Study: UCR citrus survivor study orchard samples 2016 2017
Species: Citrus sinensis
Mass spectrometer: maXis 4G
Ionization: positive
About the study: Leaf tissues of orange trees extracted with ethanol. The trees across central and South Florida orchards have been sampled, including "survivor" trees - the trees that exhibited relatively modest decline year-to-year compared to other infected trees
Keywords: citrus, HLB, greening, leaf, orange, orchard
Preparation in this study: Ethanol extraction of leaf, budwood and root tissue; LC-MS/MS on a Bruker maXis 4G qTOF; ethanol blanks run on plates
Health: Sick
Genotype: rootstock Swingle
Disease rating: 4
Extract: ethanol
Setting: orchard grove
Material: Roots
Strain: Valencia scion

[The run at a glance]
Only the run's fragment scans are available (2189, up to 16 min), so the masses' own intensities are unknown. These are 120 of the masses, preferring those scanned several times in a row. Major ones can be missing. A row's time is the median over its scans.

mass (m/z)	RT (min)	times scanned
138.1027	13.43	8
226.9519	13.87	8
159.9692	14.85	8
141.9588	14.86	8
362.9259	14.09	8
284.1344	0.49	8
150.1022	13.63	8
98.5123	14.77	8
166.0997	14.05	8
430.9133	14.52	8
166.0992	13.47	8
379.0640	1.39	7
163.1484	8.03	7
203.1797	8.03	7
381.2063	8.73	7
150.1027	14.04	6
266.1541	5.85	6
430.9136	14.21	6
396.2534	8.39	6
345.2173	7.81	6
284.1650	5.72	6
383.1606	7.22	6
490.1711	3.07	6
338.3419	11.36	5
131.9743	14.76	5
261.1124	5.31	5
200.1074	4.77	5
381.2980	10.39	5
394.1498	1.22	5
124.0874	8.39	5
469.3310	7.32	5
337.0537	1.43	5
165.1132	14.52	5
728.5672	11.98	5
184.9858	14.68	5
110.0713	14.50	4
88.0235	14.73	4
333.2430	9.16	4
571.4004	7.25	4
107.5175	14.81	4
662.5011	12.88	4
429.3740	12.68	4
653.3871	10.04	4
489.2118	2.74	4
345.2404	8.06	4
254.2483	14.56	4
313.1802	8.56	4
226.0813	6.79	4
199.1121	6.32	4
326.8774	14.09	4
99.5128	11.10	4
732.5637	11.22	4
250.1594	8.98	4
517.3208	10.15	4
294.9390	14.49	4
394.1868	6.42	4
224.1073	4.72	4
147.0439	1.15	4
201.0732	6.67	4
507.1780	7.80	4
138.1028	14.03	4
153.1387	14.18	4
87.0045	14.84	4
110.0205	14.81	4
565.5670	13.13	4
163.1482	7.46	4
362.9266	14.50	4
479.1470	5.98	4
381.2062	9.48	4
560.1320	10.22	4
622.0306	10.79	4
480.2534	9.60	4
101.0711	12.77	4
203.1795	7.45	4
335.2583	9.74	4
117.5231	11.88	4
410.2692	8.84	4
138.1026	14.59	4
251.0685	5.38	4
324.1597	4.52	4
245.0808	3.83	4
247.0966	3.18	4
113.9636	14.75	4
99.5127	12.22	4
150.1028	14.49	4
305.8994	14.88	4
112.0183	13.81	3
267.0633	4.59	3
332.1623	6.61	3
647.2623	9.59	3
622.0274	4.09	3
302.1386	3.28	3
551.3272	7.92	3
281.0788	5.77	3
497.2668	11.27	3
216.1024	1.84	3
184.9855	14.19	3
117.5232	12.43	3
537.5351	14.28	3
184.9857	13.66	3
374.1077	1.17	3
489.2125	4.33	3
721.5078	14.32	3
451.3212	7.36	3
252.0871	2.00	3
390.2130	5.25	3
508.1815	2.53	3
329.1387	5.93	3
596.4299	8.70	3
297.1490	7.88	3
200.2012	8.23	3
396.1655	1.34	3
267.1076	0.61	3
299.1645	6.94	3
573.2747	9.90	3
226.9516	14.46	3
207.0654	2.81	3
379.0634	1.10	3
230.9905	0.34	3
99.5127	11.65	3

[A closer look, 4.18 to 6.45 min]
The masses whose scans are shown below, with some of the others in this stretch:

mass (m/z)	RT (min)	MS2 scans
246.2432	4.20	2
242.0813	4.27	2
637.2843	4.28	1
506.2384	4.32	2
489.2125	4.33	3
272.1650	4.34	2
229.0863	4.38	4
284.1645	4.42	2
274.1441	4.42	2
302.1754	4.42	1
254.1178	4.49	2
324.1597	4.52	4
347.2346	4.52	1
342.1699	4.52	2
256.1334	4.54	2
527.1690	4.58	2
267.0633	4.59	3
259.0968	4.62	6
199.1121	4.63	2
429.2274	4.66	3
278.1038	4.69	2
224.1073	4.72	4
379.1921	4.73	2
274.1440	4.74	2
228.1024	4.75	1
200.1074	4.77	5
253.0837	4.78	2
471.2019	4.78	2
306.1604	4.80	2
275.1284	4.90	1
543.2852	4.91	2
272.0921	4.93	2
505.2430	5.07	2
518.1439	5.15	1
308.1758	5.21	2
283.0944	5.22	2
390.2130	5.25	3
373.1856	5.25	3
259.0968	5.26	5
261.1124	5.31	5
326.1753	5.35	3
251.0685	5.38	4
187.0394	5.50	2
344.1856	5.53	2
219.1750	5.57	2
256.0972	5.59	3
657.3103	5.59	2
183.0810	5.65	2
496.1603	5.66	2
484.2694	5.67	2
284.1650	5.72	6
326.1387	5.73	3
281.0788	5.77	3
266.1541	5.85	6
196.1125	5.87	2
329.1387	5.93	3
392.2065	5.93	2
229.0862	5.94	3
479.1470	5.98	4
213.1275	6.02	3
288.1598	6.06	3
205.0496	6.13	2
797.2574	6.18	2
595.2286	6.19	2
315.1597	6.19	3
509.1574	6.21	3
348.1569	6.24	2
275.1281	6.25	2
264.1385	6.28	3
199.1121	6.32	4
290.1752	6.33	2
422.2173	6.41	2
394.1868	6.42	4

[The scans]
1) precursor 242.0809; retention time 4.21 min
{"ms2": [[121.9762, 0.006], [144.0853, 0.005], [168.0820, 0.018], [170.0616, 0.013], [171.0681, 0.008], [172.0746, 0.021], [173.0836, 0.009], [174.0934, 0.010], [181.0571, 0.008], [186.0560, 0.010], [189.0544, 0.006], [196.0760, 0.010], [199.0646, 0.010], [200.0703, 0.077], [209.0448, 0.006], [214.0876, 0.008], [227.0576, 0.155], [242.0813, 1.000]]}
Likely formula C14H11NO3 ([M+H]+, ion C14H12NO3+). Class: Quinolines and derivatives.
Possible structures for C14H11NO3 [M+H]+ (probability): 1,3-dihydroxy-N-methylacridone, Cn1c2ccccc2c(=O)c2c(O)cc(O)cc21 0.49; 3,8-dihydroxy-5-methylphenanthridin-6-one, Cn1c(=O)c2cc(O)ccc2c2ccc(O)cc21 0.06; 1,3-dihydroxy-8-methyl-10H-acridin-9-one, Cc1cccc2[nH]c3cc(O)cc(O)c3c(=O)c12 0.05; something else 0.40
Peak assignments: 242.0813 C14H12NO3+ (precursor); 227.0576 C13H9NO3+•; 200.0703 C12H10NO2+ loss of C2H2O; 196.0760 C13H10NO+ loss of CH2O2; 186.0560 C11H8NO2+ loss of C3H4O

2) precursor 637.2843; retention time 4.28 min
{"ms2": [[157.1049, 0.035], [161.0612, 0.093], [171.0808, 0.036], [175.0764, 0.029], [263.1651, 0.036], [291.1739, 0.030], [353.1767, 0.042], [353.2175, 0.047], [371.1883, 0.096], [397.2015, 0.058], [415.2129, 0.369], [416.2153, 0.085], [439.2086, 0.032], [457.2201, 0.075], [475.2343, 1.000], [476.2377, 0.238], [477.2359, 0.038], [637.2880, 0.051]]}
Likely formula C32H44O13 ([M+H]+, ion C32H45O13+).
Peak assignments: 637.2880 C32H45O13+ (precursor); 475.2343 C26H35O8+; 415.2129 C24H31O6+; 397.2015 C24H29O5+; 353.2175 C16H33O8+

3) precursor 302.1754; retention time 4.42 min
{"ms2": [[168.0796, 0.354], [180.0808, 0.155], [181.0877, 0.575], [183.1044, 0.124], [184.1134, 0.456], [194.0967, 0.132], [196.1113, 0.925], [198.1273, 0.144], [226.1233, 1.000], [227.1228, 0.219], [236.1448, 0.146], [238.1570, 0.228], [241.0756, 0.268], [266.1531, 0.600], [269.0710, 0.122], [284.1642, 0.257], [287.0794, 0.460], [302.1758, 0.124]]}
The ion is C18H24NO3+. This ion alone may not settle the call.
Peak assignments: 302.1758 C18H24NO3+ (precursor); 284.1642 C18H22NO2+ loss of H2O; 266.1531 C18H20NO+ loss of 2 H2O; 238.1570 C14H22O3+•; 226.1233 C15H16NO+ loss of C3H8O2; 198.1273 C14H16N+; 196.1113 C14H14N+; 183.1044 C13H13N+•

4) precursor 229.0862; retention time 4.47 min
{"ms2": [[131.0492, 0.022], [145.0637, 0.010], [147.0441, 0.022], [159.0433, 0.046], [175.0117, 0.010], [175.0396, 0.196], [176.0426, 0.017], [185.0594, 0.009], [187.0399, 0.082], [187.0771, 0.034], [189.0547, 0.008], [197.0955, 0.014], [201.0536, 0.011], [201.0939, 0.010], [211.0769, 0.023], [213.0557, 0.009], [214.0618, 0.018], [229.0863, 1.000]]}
Likely formula C14H12O3 ([M+H]+, ion C14H13O3+).
Possible structures for C14H12O3 [M+H]+ (probability): Seselin, CC1(C)C=Cc2c(ccc3ccc(=O)oc23)O1 0.19; Xanthyletin, CC1(C)C=Cc2cc3ccc(=O)oc3cc2O1 0.11; something else 0.70
Peak assignments: 229.0863 C14H13O3+ (precursor); 213.0557 C13H9O3+ loss of CH4; 189.0547 C11H9O3+ loss of C3H4; 187.0399 C11H7O3+ loss of C3H6; 185.0594 C12H9O2+ loss of C2H4O; 175.0396 C10H7O3+ loss of C4H6; 159.0433 C10H7O2+ loss of C4H6O; 147.0441 C9H7O2+ loss of C5H6O; 131.0492 C9H7O+ loss of C5H6O2

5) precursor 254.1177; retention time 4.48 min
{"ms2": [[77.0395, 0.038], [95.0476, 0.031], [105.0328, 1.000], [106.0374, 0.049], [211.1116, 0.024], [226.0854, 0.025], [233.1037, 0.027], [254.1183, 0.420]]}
The ion is C16H16NO2+.
Peak assignments: 254.1183 C16H16NO2+ (precursor); 105.0328 C7H5O+

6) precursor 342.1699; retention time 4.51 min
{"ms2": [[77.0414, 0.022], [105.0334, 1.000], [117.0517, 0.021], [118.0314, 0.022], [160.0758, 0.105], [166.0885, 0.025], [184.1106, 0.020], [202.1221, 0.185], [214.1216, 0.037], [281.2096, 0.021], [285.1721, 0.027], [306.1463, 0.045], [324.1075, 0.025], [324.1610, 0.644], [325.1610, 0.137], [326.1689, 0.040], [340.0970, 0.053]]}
The ion is C20H24NO4+.
Peak assignments: 202.1221 C13H16NO+; 160.0758 C10H10NO+; 105.0334 C7H5O+

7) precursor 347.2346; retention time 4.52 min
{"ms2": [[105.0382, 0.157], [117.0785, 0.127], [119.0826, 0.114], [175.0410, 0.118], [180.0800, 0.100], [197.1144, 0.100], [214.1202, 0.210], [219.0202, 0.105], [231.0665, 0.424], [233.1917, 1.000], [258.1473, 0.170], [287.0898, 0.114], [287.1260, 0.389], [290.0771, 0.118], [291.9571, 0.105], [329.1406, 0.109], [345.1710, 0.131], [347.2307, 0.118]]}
Tentative composition C20H31N2O3+. This scan alone may not settle the call.

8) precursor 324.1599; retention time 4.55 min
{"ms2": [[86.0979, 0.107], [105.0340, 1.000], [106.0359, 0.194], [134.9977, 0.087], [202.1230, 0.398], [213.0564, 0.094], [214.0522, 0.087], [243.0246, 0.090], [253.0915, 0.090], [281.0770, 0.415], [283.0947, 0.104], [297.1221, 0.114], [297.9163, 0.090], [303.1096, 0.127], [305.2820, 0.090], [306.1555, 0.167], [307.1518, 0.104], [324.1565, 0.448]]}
The ion is C20H22NO3+.
Peak assignments: 324.1565 C20H22NO3+ (precursor); 202.1230 C13H16NO+; 105.0340 C7H5O+

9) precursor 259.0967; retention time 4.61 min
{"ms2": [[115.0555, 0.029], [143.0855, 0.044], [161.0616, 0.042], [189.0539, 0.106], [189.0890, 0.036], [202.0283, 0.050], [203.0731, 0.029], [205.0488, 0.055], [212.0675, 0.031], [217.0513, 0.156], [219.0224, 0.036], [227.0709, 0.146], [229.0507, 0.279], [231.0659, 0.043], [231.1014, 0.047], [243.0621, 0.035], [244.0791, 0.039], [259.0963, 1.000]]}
The ion is C15H15O4+. Class: Coumarins and derivatives.
Possible structures for C15H14O4 [M+H]+ (probability): Xanthoxyletin, COc1c2c(cc3oc(=O)ccc13)OC(C)(C)C=C2 0.25; Alloxanthoxyletin, COc1cc2oc(=O)ccc2c2c1C=CC(C)(C)O2 0.12; COc1c2c(cc3oc(=O)ccc13)OC(=C(C)C)C2 (in silico) 0.03; something else 0.60
Peak assignments: 259.0963 C15H15O4+ (precursor); 231.1014 C14H15O3+ loss of CO; 231.0659 C13H11O4+ loss of C2H4; 229.0507 C13H9O4+ loss of C2H6; 227.0709 C14H11O3+ loss of CH4O; 205.0488 C11H9O4+ loss of C4H6; 189.0539 C11H9O3+ loss of C4H6O; 143.0855 C11H11+

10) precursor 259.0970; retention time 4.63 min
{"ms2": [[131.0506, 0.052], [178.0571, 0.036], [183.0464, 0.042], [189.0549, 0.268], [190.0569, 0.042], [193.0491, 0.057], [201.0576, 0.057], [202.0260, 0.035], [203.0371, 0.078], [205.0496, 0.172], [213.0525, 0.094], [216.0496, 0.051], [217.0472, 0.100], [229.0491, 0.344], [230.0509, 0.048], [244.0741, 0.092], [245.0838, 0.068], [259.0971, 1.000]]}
The ion is C15H15O4+.
Possible structures for C15H14O4 [M+H]+ (probability): 5-Methoxyseselin, COc1cc2c(c3oc(=O)ccc13)C=CC(C)(C)O2 0.32; Alloxanthoxyletin, COc1cc2oc(=O)ccc2c2c1C=CC(C)(C)O2 0.10; 5-hydroxy-2,2,8-trimethylpyrano[2,3-f]chromen-10-one, Cc1cc(=O)c2c3c(c(O)cc2o1)C=CC(C)(C)O3 0.08; 4-methoxy-8,8-dimethylpyrano[2,3-f]chromen-2-one, COc1cc(=O)oc2c3c(ccc12)OC(C)(C)C=C3 0.07; Xanthoxyletin, COc1c2c(cc3oc(=O)ccc13)OC(C)(C)C=C2 0.05; something else 0.38
Peak assignments: 259.0971 C15H15O4+ (precursor); 244.0741 C14H12O4+•; 229.0491 C13H9O4+ loss of C2H6; 205.0496 C11H9O4+ loss of C4H6; 202.0260 C11H6O4+•; 193.0491 C10H9O4+ loss of C5H6; 189.0549 C11H9O3+ loss of C4H6O

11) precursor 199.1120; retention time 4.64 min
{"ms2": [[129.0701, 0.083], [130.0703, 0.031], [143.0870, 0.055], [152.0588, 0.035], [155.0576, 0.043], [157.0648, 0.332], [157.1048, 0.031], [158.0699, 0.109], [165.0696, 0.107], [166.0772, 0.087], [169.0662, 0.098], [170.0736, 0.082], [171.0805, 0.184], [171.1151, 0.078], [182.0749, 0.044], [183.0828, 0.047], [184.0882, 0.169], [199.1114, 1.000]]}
The ion is C14H15O+.
Peak assignments: 199.1114 C14H15O+ (precursor); 184.0882 C13H12O+•; 171.0805 C12H11O+ loss of C2H4; 170.0736 C12H10O+•; 166.0772 C13H10+•; 165.0696 C13H9+; 157.0648 C11H9O+ loss of C3H6; 129.0701 C10H9+ loss of C4H6O

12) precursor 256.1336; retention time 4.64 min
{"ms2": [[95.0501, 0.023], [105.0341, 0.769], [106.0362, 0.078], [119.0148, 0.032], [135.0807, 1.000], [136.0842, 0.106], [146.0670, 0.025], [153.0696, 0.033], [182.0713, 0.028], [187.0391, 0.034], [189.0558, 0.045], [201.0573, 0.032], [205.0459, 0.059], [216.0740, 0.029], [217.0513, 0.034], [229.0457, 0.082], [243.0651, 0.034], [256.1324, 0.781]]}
The ion is C16H18NO2+.
Peak assignments: 256.1324 C16H18NO2+ (precursor); 135.0807 C9H11O+; 105.0341 C7H5O+

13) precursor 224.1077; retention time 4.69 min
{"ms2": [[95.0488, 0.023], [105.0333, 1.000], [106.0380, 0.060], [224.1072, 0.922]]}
The ion is C15H14NO+.
Peak assignments: 224.1072 C15H14NO+ (precursor); 105.0333 C7H5O+

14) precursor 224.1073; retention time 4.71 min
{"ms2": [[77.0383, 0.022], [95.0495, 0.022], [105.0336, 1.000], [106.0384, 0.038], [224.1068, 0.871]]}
The ion is C15H14NO+.
Peak assignments: 224.1068 C15H14NO+ (precursor); 105.0336 C7H5O+

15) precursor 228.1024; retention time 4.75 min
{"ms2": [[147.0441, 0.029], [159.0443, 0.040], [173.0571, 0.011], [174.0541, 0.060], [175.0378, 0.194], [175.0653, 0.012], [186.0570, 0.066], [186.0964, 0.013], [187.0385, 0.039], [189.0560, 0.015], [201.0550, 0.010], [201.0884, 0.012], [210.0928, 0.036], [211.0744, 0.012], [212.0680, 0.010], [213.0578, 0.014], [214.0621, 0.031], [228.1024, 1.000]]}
Tentative composition C14H14NO2+. The call may need more than this one scan.

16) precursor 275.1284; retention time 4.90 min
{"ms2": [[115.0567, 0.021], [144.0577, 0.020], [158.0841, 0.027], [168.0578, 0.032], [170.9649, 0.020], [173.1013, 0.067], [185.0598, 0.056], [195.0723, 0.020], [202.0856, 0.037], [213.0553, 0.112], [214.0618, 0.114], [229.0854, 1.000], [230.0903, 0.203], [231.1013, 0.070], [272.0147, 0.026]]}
Likely formula C16H18O4 ([M+H]+, ion C16H19O4+). Class: Coumarins and derivatives.
Possible structures for C16H18O4 [M+H]+ (probability): CCOC(C)(C)C=Cc1cc2ccc(=O)oc2cc1O (in silico) 0.06; CCOC(C)(C)C1Cc2cc3ccc(=O)oc3cc2O1 (in silico) 0.05; CCOC1Cc2cc3ccc(=O)oc3cc2OC1(C)C (in silico) 0.03; something else 0.86
Peak assignments: 231.1013 C14H15O3+ loss of C2H4O; 229.0854 C14H13O3+ loss of C2H6O; 214.0618 C13H10O3+•; 213.0553 C13H9O3+; 185.0598 C12H9O2+ loss of C4H10O2

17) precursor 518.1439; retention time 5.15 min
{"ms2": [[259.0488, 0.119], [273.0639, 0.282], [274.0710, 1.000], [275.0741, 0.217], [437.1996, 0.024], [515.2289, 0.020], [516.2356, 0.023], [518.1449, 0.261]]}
The ion is C28H24NO9+. Class: Quinolines and derivatives.
Peak assignments: 518.1449 C28H24NO9+ (precursor); 274.0710 C14H12NO5+; 273.0639 C14H11NO5+•

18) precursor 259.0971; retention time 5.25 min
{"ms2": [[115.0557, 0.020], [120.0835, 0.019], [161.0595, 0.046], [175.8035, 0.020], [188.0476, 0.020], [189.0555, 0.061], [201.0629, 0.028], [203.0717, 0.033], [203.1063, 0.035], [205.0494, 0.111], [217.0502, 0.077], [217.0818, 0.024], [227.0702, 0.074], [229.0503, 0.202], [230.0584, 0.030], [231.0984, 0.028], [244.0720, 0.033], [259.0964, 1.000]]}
The ion is C15H15O4+.
Peak assignments: 259.0964 C15H15O4+ (precursor); 230.0584 C13H10O4+•; 229.0503 C13H9O4+ loss of C2H6; 227.0702 C14H11O3+ loss of CH4O; 217.0502 C12H9O4+ loss of C3H6; 205.0494 C11H9O4+ loss of C4H6; 203.1063 C13H15O2+ loss of C2O2; 189.0555 C11H9O3+ loss of C4H6O; 161.0595 C10H9O2+ loss of C5H6O2

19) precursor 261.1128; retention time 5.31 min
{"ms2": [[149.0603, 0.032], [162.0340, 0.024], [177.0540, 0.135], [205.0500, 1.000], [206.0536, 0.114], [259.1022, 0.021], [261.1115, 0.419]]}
Likely formula C15H16O4 ([M+H]+, ion C15H17O4+).
Peak assignments: 261.1115 C15H17O4+ (precursor); 205.0500 C11H9O4+ loss of C4H8; 177.0540 C10H9O3+ loss of C5H8O

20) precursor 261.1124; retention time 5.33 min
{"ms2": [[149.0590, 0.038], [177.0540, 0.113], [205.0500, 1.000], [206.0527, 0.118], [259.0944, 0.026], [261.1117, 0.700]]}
Likely formula C15H16O4 ([M+H]+, ion C15H17O4+). Class: Coumarins and derivatives.
Peak assignments: 261.1117 C15H17O4+ (precursor); 205.0500 C11H9O4+ loss of C4H8; 177.0540 C10H9O3+ loss of C5H8O

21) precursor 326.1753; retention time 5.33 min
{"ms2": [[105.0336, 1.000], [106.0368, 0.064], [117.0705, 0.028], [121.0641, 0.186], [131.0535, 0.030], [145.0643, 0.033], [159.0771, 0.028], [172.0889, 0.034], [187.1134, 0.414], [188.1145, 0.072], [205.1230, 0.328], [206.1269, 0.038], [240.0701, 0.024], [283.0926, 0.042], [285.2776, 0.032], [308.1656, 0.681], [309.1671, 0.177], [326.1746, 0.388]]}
Likely formula C20H23NO3 ([M+H]+, ion C20H24NO3+).
Peak assignments: 326.1746 C20H24NO3+ (precursor); 308.1656 C20H22NO2+ loss of H2O; 205.1230 C13H17O2+; 121.0641 C8H9O+; 105.0336 C7H5O+

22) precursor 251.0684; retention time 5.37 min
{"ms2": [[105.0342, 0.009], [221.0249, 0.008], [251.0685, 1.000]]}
The ion is C14H12NaO3+. This ion alone may not settle the call.
Peak assignments: 251.0685 C14H12NaO3+ (precursor); 105.0342 C7H5O+

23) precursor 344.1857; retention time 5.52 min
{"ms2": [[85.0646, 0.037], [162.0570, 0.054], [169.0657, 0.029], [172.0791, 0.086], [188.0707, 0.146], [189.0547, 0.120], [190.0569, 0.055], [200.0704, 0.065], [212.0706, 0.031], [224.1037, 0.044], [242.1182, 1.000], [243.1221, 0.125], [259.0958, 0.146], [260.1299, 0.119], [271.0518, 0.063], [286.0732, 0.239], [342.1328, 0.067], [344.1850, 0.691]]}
The ion is C20H26NO4+. Class: Quinolines and derivatives.
Peak assignments: 344.1850 C20H26NO4+ (precursor); 259.0958 C15H15O4+ loss of C5H11N; 242.1182 C15H16NO2+; 200.0704 C12H10NO2+; 189.0547 C11H9O3+; 188.0707 C11H10NO2+

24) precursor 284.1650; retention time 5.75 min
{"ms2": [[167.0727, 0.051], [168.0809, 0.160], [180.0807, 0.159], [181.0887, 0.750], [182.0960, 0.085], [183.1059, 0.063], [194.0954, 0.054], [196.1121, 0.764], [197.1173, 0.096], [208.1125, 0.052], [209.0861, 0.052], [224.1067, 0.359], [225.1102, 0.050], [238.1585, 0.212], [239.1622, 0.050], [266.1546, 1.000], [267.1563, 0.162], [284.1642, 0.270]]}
Likely formula C18H21NO2 ([M+H]+, ion C18H22NO2+).
Peak assignments: 284.1642 C18H22NO2+ (precursor); 266.1546 C18H20NO+ loss of H2O; 238.1585 C17H20N+ loss of CH2O2; 224.1067 C15H14NO+ loss of C3H8O; 208.1125 C15H14N+ loss of C3H8O2; 196.1121 C14H14N+ loss of C4H8O2; 182.0960 C13H12N+; 181.0887 C13H11N+•; 180.0807 C13H10N+; 168.0809 C12H10N+

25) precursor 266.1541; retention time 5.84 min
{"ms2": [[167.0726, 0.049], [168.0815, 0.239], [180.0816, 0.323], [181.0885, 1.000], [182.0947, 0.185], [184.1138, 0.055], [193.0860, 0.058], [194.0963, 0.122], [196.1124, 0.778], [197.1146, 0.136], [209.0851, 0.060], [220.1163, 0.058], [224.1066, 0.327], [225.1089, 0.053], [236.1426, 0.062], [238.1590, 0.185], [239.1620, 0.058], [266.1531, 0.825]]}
The ion is C18H20NO+.
Peak assignments: 266.1531 C18H20NO+ (precursor); 238.1590 C17H20N+ loss of CO; 236.1426 C17H18N+ loss of CH2O; 224.1066 C15H14NO+ loss of C3H6; 196.1124 C14H14N+ loss of C4H6O; 194.0963 C14H12N+ loss of C4H8O; 181.0885 C13H11N+•; 180.0816 C13H10N+ loss of C5H10O; 168.0815 C12H10N+ loss of C6H10O

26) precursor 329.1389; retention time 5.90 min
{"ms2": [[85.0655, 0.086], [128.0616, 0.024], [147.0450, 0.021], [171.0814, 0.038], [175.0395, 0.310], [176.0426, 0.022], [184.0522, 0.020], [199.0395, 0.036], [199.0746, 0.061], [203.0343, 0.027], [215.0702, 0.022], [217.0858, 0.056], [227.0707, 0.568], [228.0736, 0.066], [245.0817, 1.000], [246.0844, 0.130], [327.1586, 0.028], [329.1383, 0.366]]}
The ion is C19H21O5+.
Peak assignments: 329.1383 C19H21O5+ (precursor); 245.0817 C14H13O4+ loss of C5H8O; 227.0707 C14H11O3+; 217.0858 C13H13O3+; 199.0746 C13H11O2+; 175.0395 C10H7O3+; 85.0655 C5H9O+

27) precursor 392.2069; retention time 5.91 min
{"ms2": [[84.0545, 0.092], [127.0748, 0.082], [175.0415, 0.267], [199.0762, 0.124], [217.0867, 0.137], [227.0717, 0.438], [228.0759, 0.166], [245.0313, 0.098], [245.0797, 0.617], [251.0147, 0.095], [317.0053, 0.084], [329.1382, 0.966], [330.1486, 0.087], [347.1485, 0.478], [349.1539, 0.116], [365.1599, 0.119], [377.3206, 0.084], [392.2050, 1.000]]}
The ion is C21H30NO6+.
Peak assignments: 392.2050 C21H30NO6+ (precursor); 347.1485 C19H23O6+ loss of C2H7N; 329.1382 C19H21O5+; 217.0867 C13H13O3+; 199.0762 C13H11O2+; 127.0748 C7H11O2+

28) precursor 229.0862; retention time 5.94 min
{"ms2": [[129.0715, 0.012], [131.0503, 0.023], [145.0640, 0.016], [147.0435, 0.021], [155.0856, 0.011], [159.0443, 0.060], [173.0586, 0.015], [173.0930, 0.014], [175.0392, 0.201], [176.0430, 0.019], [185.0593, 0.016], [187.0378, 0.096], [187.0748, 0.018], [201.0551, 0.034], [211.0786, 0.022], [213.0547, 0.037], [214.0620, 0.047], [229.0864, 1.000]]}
Likely formula C14H12O3 ([M+H]+, ion C14H13O3+). Class: Coumarins and derivatives.
Possible structures for C14H12O3 [M+H]+ (probability): Seselin, CC1(C)C=Cc2c(ccc3ccc(=O)oc23)O1 0.10; Xanthyletin, CC1(C)C=Cc2cc3ccc(=O)oc3cc2O1 0.10; something else 0.80
Peak assignments: 229.0864 C14H13O3+ (precursor); 214.0620 C13H10O3+•; 213.0547 C13H9O3+ loss of CH4; 201.0551 C12H9O3+ loss of C2H4; 187.0748 C12H11O2+ loss of C2H2O; 185.0593 C12H9O2+ loss of C2H4O; 175.0392 C10H7O3+ loss of C4H6; 159.0443 C10H7O2+ loss of C4H6O; 155.0856 C12H11+ loss of C2H2O3; 147.0435 C9H7O2+ loss of C5H6O; 145.0640 C10H9O+ loss of C4H4O2

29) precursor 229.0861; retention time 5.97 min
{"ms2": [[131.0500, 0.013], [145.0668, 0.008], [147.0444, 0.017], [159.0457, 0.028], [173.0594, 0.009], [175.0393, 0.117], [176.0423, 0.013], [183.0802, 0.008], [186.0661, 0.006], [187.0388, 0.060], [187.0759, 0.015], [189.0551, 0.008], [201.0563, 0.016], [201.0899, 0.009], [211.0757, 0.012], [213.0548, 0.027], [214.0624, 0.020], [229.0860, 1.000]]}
Likely formula C14H12O3 ([M+H]+, ion C14H13O3+). Class: Coumarins and derivatives.
Possible structures for C14H12O3 [M+H]+ (probability): Seselin, CC1(C)C=Cc2c(ccc3ccc(=O)oc23)O1 0.10; Xanthyletin, CC1(C)C=Cc2cc3ccc(=O)oc3cc2O1 0.10; something else 0.80
Peak assignments: 229.0860 C14H13O3+ (precursor); 214.0624 C13H10O3+•; 213.0548 C13H9O3+ loss of CH4; 211.0757 C14H11O2+ loss of H2O; 189.0551 C11H9O3+ loss of C3H4; 187.0759 C12H11O2+ loss of C2H2O; 187.0388 C11H7O3+ loss of C3H6; 183.0802 C13H11O+ loss of CH2O2; 175.0393 C10H7O3+ loss of C4H6; 173.0594 C11H9O2+ loss of C3H4O; 147.0444 C9H7O2+ loss of C5H6O; 131.0500 C9H7O+ loss of C5H6O2

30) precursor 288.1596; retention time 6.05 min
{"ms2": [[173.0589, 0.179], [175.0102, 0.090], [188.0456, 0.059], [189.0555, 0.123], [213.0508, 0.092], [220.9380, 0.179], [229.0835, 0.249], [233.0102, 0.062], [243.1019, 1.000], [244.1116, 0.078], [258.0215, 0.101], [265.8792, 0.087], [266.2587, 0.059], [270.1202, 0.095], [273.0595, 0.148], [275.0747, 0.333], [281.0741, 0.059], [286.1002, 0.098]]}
The ion is C17H22NO3+.
Peak assignments: 243.1019 C15H15O3+ loss of C2H7N; 189.0555 C11H9O3+ loss of C6H13N; 173.0589 C11H9O2+

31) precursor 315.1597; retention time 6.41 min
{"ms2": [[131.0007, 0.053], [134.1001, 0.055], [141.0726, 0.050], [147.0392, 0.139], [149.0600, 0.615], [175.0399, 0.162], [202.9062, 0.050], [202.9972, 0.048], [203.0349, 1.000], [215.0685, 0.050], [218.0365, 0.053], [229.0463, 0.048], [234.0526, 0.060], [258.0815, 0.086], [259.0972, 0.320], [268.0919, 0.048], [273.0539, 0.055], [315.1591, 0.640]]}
Likely formula C19H22O4 ([M+H]+, ion C19H23O4+).
Possible structures for C19H22O4 [M+H]+ (probability): Eriosemation, CC(C)=CCc1c(O)c(CC=C(C)C)c2occc(=O)c2c1O 0.37; 6,7-dihydroxy-5,8-bis(3-methylbut-2-enyl)chromen-2-one, CC(C)=CCc1c(O)c(O)c(CC=C(C)C)c2oc(=O)ccc12 0.12; 6,8-dihydroxy-5,7-bis(3-methylbut-2-enyl)chromen-4-one, CC(C)=CCc1c(O)c(CC=C(C)C)c2c(=O)ccoc2c1O 0.08; something else 0.43
Peak assignments: 315.1591 C19H23O4+ (precursor); 259.0972 C15H15O4+ loss of C4H8; 203.0349 C11H7O4+; 175.0399 C10H7O3+; 149.0600 C9H9O2+

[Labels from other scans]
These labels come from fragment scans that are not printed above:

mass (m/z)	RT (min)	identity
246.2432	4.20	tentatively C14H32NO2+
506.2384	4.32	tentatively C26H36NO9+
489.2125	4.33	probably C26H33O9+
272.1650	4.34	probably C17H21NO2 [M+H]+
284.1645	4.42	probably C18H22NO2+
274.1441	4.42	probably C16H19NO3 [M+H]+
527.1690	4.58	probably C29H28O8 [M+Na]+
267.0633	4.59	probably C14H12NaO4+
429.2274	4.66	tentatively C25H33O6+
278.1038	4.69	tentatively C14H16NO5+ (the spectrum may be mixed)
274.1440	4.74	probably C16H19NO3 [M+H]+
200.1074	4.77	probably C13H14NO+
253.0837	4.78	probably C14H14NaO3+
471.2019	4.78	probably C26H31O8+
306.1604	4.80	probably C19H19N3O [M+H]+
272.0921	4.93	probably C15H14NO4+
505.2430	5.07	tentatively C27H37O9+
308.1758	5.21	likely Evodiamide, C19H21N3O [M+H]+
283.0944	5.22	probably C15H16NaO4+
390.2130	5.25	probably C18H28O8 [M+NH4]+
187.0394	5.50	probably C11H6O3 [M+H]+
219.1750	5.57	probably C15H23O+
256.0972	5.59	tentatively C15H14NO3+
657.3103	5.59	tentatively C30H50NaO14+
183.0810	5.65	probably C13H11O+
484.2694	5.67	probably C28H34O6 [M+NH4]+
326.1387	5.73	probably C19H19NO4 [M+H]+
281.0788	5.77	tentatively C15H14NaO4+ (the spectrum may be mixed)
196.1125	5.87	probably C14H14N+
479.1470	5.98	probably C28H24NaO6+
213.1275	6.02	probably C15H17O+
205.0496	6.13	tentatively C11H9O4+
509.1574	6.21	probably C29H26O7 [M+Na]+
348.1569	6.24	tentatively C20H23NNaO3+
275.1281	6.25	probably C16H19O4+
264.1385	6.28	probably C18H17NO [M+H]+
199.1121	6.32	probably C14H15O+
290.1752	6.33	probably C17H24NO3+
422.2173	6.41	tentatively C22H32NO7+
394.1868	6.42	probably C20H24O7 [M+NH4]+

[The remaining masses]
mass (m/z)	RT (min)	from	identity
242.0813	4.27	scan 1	probably C14H11NO3 [M+H]+
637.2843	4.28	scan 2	probably C32H44O13 [M+H]+
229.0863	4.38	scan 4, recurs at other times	probably C14H12O3 [M+H]+ (perhaps background, or a peak's tail)
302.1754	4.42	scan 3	probably C18H24NO3+
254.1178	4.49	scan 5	C16H16NO2+
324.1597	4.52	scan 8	C20H22NO3+
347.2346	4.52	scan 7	tentatively C20H31N2O3+
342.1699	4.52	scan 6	C20H24NO4+
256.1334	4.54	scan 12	C16H18NO2+
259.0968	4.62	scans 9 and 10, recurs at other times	C15H15O4+ (perhaps background, or a peak's tail)
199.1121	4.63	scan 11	C14H15O+
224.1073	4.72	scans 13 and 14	C15H14NO+
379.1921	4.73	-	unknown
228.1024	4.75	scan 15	tentatively C14H14NO2+
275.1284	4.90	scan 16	probably C16H18O4 [M+H]+
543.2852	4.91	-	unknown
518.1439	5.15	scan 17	C28H24NO9+
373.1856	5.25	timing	probably [M+H]+ of the molecule that gives 390.2130 (C18H28O8)
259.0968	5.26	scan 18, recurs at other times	C15H15O4+ (perhaps background, or a peak's tail)
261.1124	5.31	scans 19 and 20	probably C15H16O4 [M+H]+
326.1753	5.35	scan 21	probably C20H23NO3 [M+H]+
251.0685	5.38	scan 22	probably C14H12NaO3+
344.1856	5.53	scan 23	C20H26NO4+
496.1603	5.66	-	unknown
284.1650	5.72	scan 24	probably C18H21NO2 [M+H]+
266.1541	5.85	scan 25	C18H20NO+
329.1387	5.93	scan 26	C19H21O5+
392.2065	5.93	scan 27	C21H30NO6+
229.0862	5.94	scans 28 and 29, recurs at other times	probably C14H12O3 [M+H]+ (perhaps background, or a peak's tail)
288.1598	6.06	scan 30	C17H22NO3+
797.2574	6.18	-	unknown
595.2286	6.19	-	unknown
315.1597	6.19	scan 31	probably C19H22O4 [M+H]+

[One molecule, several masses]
- At 5.25 min, 2 masses probably come from one molecule, C18H28O8: 390.2130 [M+NH4]+ and 373.1856 [M+H]+.